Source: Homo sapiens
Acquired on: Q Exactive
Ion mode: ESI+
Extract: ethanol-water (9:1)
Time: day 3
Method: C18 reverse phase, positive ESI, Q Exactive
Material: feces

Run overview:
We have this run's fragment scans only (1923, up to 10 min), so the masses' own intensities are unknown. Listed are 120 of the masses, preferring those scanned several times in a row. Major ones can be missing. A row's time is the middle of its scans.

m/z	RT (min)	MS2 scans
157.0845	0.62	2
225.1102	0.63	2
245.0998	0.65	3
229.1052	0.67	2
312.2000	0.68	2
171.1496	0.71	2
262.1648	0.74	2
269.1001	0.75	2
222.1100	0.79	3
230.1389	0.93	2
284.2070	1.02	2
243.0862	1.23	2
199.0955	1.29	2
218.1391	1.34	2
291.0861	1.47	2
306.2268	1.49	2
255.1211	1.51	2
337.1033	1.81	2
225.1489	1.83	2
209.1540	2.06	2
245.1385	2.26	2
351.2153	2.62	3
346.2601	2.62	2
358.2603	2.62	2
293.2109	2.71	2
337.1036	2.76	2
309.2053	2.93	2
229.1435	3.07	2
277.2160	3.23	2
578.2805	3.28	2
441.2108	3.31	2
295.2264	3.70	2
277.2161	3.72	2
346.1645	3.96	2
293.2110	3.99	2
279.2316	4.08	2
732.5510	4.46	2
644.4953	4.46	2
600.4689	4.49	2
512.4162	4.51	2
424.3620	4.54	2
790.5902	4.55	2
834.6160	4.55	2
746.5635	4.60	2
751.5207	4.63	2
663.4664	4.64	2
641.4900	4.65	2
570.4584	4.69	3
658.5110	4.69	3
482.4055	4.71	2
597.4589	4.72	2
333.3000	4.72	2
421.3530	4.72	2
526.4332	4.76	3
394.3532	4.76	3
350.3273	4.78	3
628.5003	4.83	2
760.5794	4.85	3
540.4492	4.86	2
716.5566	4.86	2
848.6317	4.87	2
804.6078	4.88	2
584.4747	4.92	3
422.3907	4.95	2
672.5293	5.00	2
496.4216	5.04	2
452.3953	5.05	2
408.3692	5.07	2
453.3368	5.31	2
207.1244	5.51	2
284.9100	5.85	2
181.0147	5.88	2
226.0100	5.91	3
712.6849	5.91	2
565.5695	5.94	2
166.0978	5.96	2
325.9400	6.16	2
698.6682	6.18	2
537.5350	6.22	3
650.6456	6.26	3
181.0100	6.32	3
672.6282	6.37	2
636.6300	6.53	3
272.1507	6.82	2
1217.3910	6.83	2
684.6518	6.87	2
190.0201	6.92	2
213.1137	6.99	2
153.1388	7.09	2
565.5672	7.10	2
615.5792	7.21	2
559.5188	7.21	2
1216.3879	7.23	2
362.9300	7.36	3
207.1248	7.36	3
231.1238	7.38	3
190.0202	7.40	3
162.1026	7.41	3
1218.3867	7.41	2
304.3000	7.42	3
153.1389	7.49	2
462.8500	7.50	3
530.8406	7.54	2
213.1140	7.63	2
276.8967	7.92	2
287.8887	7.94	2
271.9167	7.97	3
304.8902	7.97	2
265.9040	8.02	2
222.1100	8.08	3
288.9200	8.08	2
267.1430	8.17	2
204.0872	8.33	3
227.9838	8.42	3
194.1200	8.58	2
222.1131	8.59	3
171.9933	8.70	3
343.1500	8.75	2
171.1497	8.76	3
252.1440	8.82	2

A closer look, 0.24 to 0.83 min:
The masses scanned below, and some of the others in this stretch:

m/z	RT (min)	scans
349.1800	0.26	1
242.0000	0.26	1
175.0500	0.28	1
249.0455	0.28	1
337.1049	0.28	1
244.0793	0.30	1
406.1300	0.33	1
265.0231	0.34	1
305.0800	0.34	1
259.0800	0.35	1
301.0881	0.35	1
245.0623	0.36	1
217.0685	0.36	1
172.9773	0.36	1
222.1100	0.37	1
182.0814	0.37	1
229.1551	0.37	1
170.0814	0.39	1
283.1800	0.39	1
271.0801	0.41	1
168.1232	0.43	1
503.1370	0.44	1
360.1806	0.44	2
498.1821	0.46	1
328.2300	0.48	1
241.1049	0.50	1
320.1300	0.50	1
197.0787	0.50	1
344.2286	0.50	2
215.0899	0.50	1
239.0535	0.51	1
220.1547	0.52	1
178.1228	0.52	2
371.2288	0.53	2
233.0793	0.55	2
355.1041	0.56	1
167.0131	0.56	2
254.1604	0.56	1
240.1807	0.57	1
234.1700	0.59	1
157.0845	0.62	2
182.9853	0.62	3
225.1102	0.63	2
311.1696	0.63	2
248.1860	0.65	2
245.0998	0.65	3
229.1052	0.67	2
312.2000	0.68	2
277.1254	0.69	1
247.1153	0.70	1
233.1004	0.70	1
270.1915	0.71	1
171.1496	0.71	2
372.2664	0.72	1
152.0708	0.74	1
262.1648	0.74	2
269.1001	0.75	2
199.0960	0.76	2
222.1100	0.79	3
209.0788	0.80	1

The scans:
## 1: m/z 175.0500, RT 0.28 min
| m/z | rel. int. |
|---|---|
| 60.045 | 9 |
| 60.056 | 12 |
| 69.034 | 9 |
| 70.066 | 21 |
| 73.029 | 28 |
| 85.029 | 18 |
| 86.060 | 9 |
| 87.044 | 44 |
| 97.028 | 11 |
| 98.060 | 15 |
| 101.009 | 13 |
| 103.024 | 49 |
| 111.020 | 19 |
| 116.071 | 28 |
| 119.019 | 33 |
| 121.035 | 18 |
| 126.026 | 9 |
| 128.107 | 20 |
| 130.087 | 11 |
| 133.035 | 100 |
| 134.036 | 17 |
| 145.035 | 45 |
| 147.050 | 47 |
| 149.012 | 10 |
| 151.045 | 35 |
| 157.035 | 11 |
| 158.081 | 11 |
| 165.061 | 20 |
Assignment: Low-mass fragments fit 73.029 C3H5O2+, 69.034 C4H5O+, 60.045 C2H6NO+.

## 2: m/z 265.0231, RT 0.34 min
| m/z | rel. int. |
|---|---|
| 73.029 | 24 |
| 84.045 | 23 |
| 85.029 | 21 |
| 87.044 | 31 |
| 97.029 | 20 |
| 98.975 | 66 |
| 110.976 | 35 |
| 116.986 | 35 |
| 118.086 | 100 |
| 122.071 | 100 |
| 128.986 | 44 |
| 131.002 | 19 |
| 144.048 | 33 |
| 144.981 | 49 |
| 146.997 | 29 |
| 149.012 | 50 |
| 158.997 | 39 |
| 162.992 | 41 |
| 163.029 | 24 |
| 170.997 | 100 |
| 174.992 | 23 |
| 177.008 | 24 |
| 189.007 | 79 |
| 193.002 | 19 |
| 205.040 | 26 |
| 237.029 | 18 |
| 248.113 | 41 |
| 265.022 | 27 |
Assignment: Likely calcium adduct ion: CaC7H13O8+. A better scan would help confirm this. Confidence 0.95.

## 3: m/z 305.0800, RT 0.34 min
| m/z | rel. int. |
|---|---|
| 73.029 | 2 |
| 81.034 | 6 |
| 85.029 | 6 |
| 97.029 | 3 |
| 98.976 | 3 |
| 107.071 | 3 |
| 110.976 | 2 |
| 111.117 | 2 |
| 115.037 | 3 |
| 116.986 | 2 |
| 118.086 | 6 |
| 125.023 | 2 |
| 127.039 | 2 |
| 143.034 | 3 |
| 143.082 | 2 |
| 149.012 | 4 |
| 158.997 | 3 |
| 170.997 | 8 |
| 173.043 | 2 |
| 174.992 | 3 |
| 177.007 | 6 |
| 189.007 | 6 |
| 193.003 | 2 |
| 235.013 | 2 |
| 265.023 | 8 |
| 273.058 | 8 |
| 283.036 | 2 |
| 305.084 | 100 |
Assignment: Low-mass fragments fit 118.086 C5H12NO2+, 111.117 C8H15+, 107.071 C4H11O3+, 85.029 C4H5O2+, 73.029 C3H5O2+.

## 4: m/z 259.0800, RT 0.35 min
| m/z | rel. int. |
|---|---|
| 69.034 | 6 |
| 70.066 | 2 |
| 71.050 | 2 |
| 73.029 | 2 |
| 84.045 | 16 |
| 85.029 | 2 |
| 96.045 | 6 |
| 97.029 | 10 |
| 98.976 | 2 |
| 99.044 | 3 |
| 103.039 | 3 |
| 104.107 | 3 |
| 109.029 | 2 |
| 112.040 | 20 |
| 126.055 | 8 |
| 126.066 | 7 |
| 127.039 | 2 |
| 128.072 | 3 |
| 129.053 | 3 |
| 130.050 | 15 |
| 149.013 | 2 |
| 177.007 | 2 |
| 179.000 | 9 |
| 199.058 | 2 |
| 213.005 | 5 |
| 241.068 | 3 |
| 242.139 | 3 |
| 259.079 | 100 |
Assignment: Low-mass fragments fit 130.050 C5H8NO3+, 128.072 C6H10NO2+, 126.066 C5H8N3O+, 112.040 C5H6NO2+, 103.039 C4H7O3+, 85.029 C4H5O2+, 84.045 C4H6NO+, 73.029 C3H5O2+, 70.066 C4H8N+. Often a marker: 84.045 (glutamate or glutamine fragment); isomers are possible.

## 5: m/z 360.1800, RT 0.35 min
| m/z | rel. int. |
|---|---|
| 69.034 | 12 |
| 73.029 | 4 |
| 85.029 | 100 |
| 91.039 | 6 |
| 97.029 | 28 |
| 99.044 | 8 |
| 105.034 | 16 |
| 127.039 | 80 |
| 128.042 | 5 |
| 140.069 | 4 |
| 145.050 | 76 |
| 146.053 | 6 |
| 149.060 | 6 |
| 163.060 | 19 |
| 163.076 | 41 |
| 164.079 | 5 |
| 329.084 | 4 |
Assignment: Tentatively Di(propylene glycol) dibenzoate, CC(COCC(C)OC(=O)c1ccccc1)OC(=O)c1ccccc1 or a related isomer (C20H22O5, [M+NH4]+). A better scan would help confirm this. Confidence 0.61.
Ranked candidates for C20H22O5 [M+NH4]+: Di(propylene glycol) dibenzoate, CC(COCC(C)OC(=O)c1ccccc1)OC(=O)c1ccccc1 0.29; 2-(2-benzoyloxypropoxy)propyl benzoate, CC(COC(=O)c1ccccc1)OCC(C)OC(=O)c1ccccc1 0.15; 2-(1-benzoyloxypropan-2-yloxy)propyl benzoate, CC(COC(=O)c1ccccc1)OC(C)COC(=O)c1ccccc1 0.08; 3-(3-benzoyloxypropoxy)propyl benzoate, O=C(OCCCOCCCOC(=O)c1ccccc1)c1ccccc1 0.04; other 0.44
Peak formulas, by exact mass: 69.034: C4H5O+; 73.029: C3H5O2+; 85.029: C4H5O2+; 91.039: C3H7O3+; 97.029: C5H5O2+; 99.044: C5H7O2+; 105.034: C7H5O+; 127.039: C6H7O3+; 145.050: C6H9O4+; 149.060: C9H9O2+; 163.060: C6H11O5+ loss of C14H15N; 163.076: C10H11O2+ loss of C10H15NO3

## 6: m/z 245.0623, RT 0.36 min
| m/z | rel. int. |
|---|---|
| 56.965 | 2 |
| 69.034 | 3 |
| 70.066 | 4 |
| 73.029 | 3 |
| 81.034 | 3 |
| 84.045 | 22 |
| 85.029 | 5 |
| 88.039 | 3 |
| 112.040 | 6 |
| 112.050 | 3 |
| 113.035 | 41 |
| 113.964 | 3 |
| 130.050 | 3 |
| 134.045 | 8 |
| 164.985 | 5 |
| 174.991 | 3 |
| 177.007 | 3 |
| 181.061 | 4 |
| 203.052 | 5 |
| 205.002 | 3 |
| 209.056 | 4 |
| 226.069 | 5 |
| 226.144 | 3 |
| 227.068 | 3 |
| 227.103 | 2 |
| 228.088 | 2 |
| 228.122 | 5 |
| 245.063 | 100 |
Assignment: Tentative composition C8H14NaO7+. A better scan would help confirm this.

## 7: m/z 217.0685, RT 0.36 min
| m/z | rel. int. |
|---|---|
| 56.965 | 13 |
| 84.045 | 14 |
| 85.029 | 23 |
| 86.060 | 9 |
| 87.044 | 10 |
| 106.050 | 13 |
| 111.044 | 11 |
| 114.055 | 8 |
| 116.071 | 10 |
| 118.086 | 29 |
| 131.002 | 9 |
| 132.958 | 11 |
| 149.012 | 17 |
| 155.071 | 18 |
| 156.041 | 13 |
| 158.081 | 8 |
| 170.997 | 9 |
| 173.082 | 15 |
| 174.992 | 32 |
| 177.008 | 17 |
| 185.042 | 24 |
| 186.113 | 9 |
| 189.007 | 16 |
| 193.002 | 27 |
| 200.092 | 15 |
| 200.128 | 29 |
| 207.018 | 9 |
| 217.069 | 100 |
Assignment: The ion is C7H14NaO6+. A better scan would help confirm this.

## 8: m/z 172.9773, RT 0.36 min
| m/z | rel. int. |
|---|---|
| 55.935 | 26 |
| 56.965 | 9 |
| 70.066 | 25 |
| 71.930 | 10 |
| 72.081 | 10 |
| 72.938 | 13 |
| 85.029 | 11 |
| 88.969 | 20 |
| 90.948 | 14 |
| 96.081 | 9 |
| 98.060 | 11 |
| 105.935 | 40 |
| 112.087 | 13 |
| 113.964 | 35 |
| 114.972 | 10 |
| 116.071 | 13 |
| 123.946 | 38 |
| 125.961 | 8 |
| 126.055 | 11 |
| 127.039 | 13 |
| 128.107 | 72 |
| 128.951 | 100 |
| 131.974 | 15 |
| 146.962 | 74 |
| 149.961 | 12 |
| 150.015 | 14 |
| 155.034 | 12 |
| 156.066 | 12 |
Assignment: Likely inorganic or metal-containing ion. Confidence 0.80.

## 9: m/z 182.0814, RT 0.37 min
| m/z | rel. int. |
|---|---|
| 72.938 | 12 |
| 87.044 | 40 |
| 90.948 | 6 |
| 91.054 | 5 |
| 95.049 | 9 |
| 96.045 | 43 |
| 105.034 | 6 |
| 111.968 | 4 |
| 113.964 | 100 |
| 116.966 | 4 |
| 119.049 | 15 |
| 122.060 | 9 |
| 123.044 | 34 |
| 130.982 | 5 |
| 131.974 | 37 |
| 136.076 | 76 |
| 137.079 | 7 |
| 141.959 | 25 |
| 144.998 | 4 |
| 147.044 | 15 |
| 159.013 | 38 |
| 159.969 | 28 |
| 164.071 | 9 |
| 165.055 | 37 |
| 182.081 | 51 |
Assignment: Tentative composition C9H12NO3+. Confidence 0.56.
Peak formulas, by exact mass: 87.044: C4H7O2+ loss of C5H5NO; 91.054: C7H7+ loss of C2H5NO3; 95.049: C6H7O+ loss of C3H5NO2; 96.045: C5H6NO+ loss of C4H6O2; 105.034: C7H5O+ loss of C2H7NO2; 119.049: C8H7O+ loss of CH5NO2; 122.060: C7H8NO+ loss of C2H4O2; 123.044: C7H7O2+ loss of C2H5NO; 136.076: C8H10NO+ loss of CH2O2; 147.044: C9H7O2+ loss of H2O + NH3; 164.071: C9H10NO2+ loss of H2O; 165.055: C9H9O3+ loss of NH3; 182.081: precursor

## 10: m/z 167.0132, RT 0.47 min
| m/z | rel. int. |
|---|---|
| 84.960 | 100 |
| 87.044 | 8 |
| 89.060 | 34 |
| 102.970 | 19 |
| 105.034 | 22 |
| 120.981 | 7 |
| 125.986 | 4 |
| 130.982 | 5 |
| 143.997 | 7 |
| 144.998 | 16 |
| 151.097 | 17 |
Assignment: Likely inorganic or metal-containing ion. Confidence 0.80.

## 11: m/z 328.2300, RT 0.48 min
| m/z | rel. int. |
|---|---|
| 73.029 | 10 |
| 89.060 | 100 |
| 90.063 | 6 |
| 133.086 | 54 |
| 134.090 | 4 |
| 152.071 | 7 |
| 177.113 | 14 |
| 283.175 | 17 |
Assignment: Low-mass fragments fit 89.060 C4H9O2+, 73.029 C3H5O2+. Often a marker: 89.060 (polyethylene glycol unit); isomers are possible.

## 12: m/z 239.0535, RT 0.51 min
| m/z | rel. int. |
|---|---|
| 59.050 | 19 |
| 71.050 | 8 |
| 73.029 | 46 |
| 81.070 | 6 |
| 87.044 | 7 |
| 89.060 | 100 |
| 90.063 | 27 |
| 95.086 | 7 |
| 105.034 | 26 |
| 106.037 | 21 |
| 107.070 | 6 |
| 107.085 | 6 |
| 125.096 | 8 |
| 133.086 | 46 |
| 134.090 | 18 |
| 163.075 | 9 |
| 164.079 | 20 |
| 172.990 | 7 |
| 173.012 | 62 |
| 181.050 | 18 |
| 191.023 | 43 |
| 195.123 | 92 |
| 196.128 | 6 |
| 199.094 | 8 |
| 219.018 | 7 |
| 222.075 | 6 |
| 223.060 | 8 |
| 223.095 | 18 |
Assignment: Low-mass fragments fit 89.060 C4H9O2+, 87.044 C4H7O2+, 81.070 C6H9+, 73.029 C3H5O2+, 71.050 C4H7O+, 59.050 C3H7O+. Often a marker: 89.060 (polyethylene glycol unit); isomers are possible.

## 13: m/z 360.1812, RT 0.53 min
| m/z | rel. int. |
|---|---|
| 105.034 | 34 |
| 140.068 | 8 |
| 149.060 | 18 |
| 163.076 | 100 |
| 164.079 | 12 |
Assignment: Tentatively Di(propylene glycol) dibenzoate, CC(COCC(C)OC(=O)c1ccccc1)OC(=O)c1ccccc1 (C20H22O5, [M+NH4]+). Confidence 0.62.
Ranked candidates for C20H22O5 [M+NH4]+: Di(propylene glycol) dibenzoate, CC(COCC(C)OC(=O)c1ccccc1)OC(=O)c1ccccc1 0.62; 2-(2-benzoyloxypropoxy)propyl benzoate, CC(COC(=O)c1ccccc1)OCC(C)OC(=O)c1ccccc1 0.14; 2-(1-benzoyloxypropan-2-yloxy)propyl benzoate, CC(COC(=O)c1ccccc1)OC(C)COC(=O)c1ccccc1 0.06; 3-(3-benzoyloxypropoxy)propyl benzoate, O=C(OCCCOCCCOC(=O)c1ccccc1)c1ccccc1 0.04; other 0.14
Peak formulas, by exact mass: 105.034: C7H5O+; 149.060: C9H9O2+; 163.076: C10H11O2+ loss of C10H15NO3

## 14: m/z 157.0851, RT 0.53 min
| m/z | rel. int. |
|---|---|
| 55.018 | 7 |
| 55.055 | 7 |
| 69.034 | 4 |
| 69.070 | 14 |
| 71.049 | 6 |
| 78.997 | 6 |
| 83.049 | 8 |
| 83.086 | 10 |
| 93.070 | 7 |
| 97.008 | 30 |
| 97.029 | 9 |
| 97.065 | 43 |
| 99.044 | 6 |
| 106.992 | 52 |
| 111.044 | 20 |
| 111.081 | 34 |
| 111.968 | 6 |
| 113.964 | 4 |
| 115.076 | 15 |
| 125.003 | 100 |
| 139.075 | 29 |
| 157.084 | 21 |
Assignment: C8H13O3+; most likely C8H12O3 as [M+H]+. No structure assigned.

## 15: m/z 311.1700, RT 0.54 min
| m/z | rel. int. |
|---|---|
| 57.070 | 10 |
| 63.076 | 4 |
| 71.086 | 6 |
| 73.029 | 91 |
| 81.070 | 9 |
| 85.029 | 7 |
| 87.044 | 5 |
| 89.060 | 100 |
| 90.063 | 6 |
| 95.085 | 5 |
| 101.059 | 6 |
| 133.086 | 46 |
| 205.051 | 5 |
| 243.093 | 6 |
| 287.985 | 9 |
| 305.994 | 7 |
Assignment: Tentatively O=COCCOCCOCCOCCOCCOCCO or a related isomer (C13H26O8, [M+H]+). Confidence 0.52.
Ranked candidates for C13H26O8 [M+H]+: O=COCCOCCOCCOCCOCCOCCO 0.40; O=C(O)CCOCCOCCOCCOCCOCCO 0.03; other 0.57
Peak formulas, by exact mass: 57.070: C4H9+; 71.086: C5H11+; 73.029: C3H5O2+; 81.070: C6H9+; 85.029: C4H5O2+; 87.044: C4H7O2+; 89.060: C4H9O2+; 95.085: C7H11+; 101.059: C5H9O2+; 133.086: C6H13O3+ loss of C7H14O5

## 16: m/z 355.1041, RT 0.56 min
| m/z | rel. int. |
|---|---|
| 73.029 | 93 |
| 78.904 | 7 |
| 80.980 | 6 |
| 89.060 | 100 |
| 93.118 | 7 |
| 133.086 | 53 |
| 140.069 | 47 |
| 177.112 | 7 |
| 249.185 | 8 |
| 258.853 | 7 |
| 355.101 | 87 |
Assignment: Low-mass fragments fit 89.060 C4H9O2+, 73.029 C3H5O2+. Often a marker: 89.060 (polyethylene glycol unit); isomers are possible. Candidate ion formulas, none certain: C17H15N4O5+ 0.31.

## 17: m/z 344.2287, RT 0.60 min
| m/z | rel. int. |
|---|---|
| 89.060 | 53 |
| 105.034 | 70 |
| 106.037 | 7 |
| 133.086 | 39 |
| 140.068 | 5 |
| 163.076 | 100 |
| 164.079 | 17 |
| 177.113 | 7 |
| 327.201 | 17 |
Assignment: [M+NH4]+ of C14H30O8, probably heptaethylene glycol, OCCOCCOCCOCCOCCOCCOCCO. Confidence 0.89. Likely class: Organooxygen compounds.
Ranked candidates for C14H30O8 [M+NH4]+: heptaethylene glycol, OCCOCCOCCOCCOCCOCCOCCO 0.89; other 0.11
Peak formulas, by exact mass: 89.060: C4H9O2+ (*CCOCCO); 105.034: C7H5O+; 133.086: C6H13O3+ (*CCOCCOCCO); 163.076: C10H11O2+; 177.113: C8H17O4+ (*CCOCCOCCOCCO); 327.201: C14H31O8+ loss of NH3

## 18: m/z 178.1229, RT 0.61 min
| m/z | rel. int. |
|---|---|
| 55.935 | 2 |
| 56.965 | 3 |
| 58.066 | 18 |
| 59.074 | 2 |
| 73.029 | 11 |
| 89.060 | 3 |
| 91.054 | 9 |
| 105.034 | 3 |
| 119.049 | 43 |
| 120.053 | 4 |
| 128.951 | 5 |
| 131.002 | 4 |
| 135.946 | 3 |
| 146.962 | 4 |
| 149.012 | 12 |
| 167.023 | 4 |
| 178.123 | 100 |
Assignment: Tentatively trimethyl(phenacyl)azanium, C[N+](C)(C)CC(=O)c1ccccc1 or a related isomer (C11H16NO, [M]+). Confidence 0.51.
Ranked candidates for C11H16NO [M]+: trimethyl(phenacyl)azanium, C[N+](C)(C)CC(=O)c1ccccc1 0.26; other 0.74
Peak formulas, by exact mass: 58.066: C3H8N+ loss of C8H8O; 91.054: C7H7+ loss of C4H9NO; 105.034: C7H5O+ loss of C4H11N; 119.049: C8H7O+ loss of C3H9N; 178.123: precursor

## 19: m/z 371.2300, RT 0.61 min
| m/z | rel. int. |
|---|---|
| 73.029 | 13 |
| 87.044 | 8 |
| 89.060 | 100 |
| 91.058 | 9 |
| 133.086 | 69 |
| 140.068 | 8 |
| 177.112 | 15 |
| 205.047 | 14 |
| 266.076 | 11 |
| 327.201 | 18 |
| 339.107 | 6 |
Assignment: Tentatively Octaethylene glycol, OCCOCCOCCOCCOCCOCCOCCOCCO (C16H34O9, [M+H]+). Confidence 0.64.
Ranked candidates for C16H34O9 [M+H]+: Octaethylene glycol, OCCOCCOCCOCCOCCOCCOCCOCCO 0.64; other 0.36
Peak formulas, by exact mass: 73.029: C3H5O2+; 87.044: C4H7O2+; 89.060: C4H9O2+; 133.086: C6H13O3+; 177.112: C8H17O4+ loss of C8H18O5; 327.201: C14H31O8+ loss of C2H4O

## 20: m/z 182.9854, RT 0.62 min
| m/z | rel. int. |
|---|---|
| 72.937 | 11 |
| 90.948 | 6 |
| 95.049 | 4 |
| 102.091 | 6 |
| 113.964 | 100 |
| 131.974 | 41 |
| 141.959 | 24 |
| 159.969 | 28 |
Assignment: Likely inorganic or metal-containing ion. Confidence 0.80.

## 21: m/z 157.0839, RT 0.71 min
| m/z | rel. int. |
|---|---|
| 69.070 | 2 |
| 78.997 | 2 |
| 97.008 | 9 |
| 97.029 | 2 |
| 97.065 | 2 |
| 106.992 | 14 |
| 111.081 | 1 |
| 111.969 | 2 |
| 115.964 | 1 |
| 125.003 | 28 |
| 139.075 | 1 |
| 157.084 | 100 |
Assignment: Tentative composition C6H14NaO3+.

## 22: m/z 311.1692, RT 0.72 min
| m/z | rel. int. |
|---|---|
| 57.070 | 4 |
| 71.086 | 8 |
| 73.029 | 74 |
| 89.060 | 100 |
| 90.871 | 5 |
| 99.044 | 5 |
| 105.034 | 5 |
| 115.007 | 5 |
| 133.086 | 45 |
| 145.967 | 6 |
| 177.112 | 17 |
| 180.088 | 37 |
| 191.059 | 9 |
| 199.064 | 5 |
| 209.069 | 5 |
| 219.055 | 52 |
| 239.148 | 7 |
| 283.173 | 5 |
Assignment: Tentatively O=COCCOCCOCCOCCOCCOCCO (C13H26O8, [M+H]+). Confidence 0.70.
Ranked candidates for C13H26O8 [M+H]+: O=COCCOCCOCCOCCOCCOCCO 0.70; other 0.30
Peak formulas, by exact mass: 57.070: C4H9+; 71.086: C5H11+; 73.029: C3H5O2+; 89.060: C4H9O2+; 99.044: C5H7O2+; 105.034: C7H5O+; 133.086: C6H13O3+ loss of C7H14O5; 177.112: C8H17O4+ loss of C5H10O4; 239.148: C10H23O6+ loss of C3H4O2

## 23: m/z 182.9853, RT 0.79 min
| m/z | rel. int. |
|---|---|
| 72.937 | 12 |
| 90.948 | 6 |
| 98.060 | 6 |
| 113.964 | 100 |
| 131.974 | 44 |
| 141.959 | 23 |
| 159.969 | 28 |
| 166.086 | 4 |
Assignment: Likely inorganic or metal-containing ion. Confidence 0.80.

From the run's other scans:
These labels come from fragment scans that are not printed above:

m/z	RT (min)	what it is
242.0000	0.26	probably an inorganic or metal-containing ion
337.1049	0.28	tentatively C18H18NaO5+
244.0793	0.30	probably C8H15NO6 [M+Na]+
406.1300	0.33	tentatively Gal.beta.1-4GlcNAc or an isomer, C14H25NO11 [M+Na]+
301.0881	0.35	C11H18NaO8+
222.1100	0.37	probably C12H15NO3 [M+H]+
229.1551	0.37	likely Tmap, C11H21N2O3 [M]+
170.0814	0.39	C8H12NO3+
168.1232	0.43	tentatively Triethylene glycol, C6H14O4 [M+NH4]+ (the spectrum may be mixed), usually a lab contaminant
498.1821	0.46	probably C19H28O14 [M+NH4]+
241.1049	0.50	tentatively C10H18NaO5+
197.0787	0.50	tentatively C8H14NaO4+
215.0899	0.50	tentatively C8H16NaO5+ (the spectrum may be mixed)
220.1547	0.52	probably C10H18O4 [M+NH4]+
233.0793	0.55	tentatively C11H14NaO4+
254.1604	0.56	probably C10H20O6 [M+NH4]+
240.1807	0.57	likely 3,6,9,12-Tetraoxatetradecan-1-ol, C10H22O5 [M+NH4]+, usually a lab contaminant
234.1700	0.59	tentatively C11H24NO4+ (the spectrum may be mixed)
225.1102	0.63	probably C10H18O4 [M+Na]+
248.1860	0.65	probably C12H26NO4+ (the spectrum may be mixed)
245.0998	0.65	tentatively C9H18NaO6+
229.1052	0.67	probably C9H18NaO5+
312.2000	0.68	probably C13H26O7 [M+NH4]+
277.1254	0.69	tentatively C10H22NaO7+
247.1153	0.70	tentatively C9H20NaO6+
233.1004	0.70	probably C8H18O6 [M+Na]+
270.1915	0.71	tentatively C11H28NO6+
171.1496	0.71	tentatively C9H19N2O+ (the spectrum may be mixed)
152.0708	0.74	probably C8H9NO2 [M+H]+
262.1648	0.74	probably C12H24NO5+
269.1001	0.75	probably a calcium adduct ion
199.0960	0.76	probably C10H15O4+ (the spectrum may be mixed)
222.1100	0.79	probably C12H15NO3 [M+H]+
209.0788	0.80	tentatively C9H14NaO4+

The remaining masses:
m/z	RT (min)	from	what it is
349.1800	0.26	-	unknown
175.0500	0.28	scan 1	unknown
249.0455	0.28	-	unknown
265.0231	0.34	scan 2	probably a calcium adduct ion
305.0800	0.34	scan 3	unknown
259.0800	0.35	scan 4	unknown
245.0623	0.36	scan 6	tentatively C8H14NaO7+
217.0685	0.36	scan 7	probably C7H14NaO6+
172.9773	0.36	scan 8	probably an inorganic or metal-containing ion
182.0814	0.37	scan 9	tentatively C9H12NO3+
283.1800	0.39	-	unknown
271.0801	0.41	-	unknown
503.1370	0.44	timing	probably [M+Na]+ of the molecule that gives 498.1821 (C19H28O14)
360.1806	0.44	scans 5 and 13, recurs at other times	tentatively Di(propylene glycol) dibenzoate or an isomer, C20H22O5 [M+NH4]+, usually a lab contaminant (perhaps background, or a peak's tail)
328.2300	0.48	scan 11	unknown
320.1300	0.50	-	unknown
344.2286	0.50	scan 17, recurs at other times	likely heptaethylene glycol, C14H30O8 [M+NH4]+, usually a lab contaminant (perhaps background, or a peak's tail)
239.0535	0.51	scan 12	unknown
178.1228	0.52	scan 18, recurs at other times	tentatively trimethyl(phenacyl)azanium or an isomer, C11H16NO [M]+ (perhaps background, or a peak's tail)
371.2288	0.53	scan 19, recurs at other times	tentatively Octaethylene glycol, C16H34O9 [M+H]+, usually a lab contaminant (perhaps background, or a peak's tail)
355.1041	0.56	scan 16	unknown
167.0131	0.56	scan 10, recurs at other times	probably an inorganic or metal-containing ion (perhaps background, or a peak's tail)
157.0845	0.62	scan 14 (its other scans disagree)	probably C8H12O3 [M+H]+
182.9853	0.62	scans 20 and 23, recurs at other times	probably an inorganic or metal-containing ion (perhaps background, or a peak's tail)
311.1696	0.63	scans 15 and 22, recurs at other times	tentatively O=COCCOCCOCCOCCOCCOCCO or an isomer, C13H26O8 [M+H]+, usually a lab contaminant (perhaps background, or a peak's tail)
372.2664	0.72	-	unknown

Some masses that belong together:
- At 0.46 min, 2 masses probably come from one molecule, C19H28O14: 498.1821 [M+NH4]+ and 503.1370 [M+Na]+.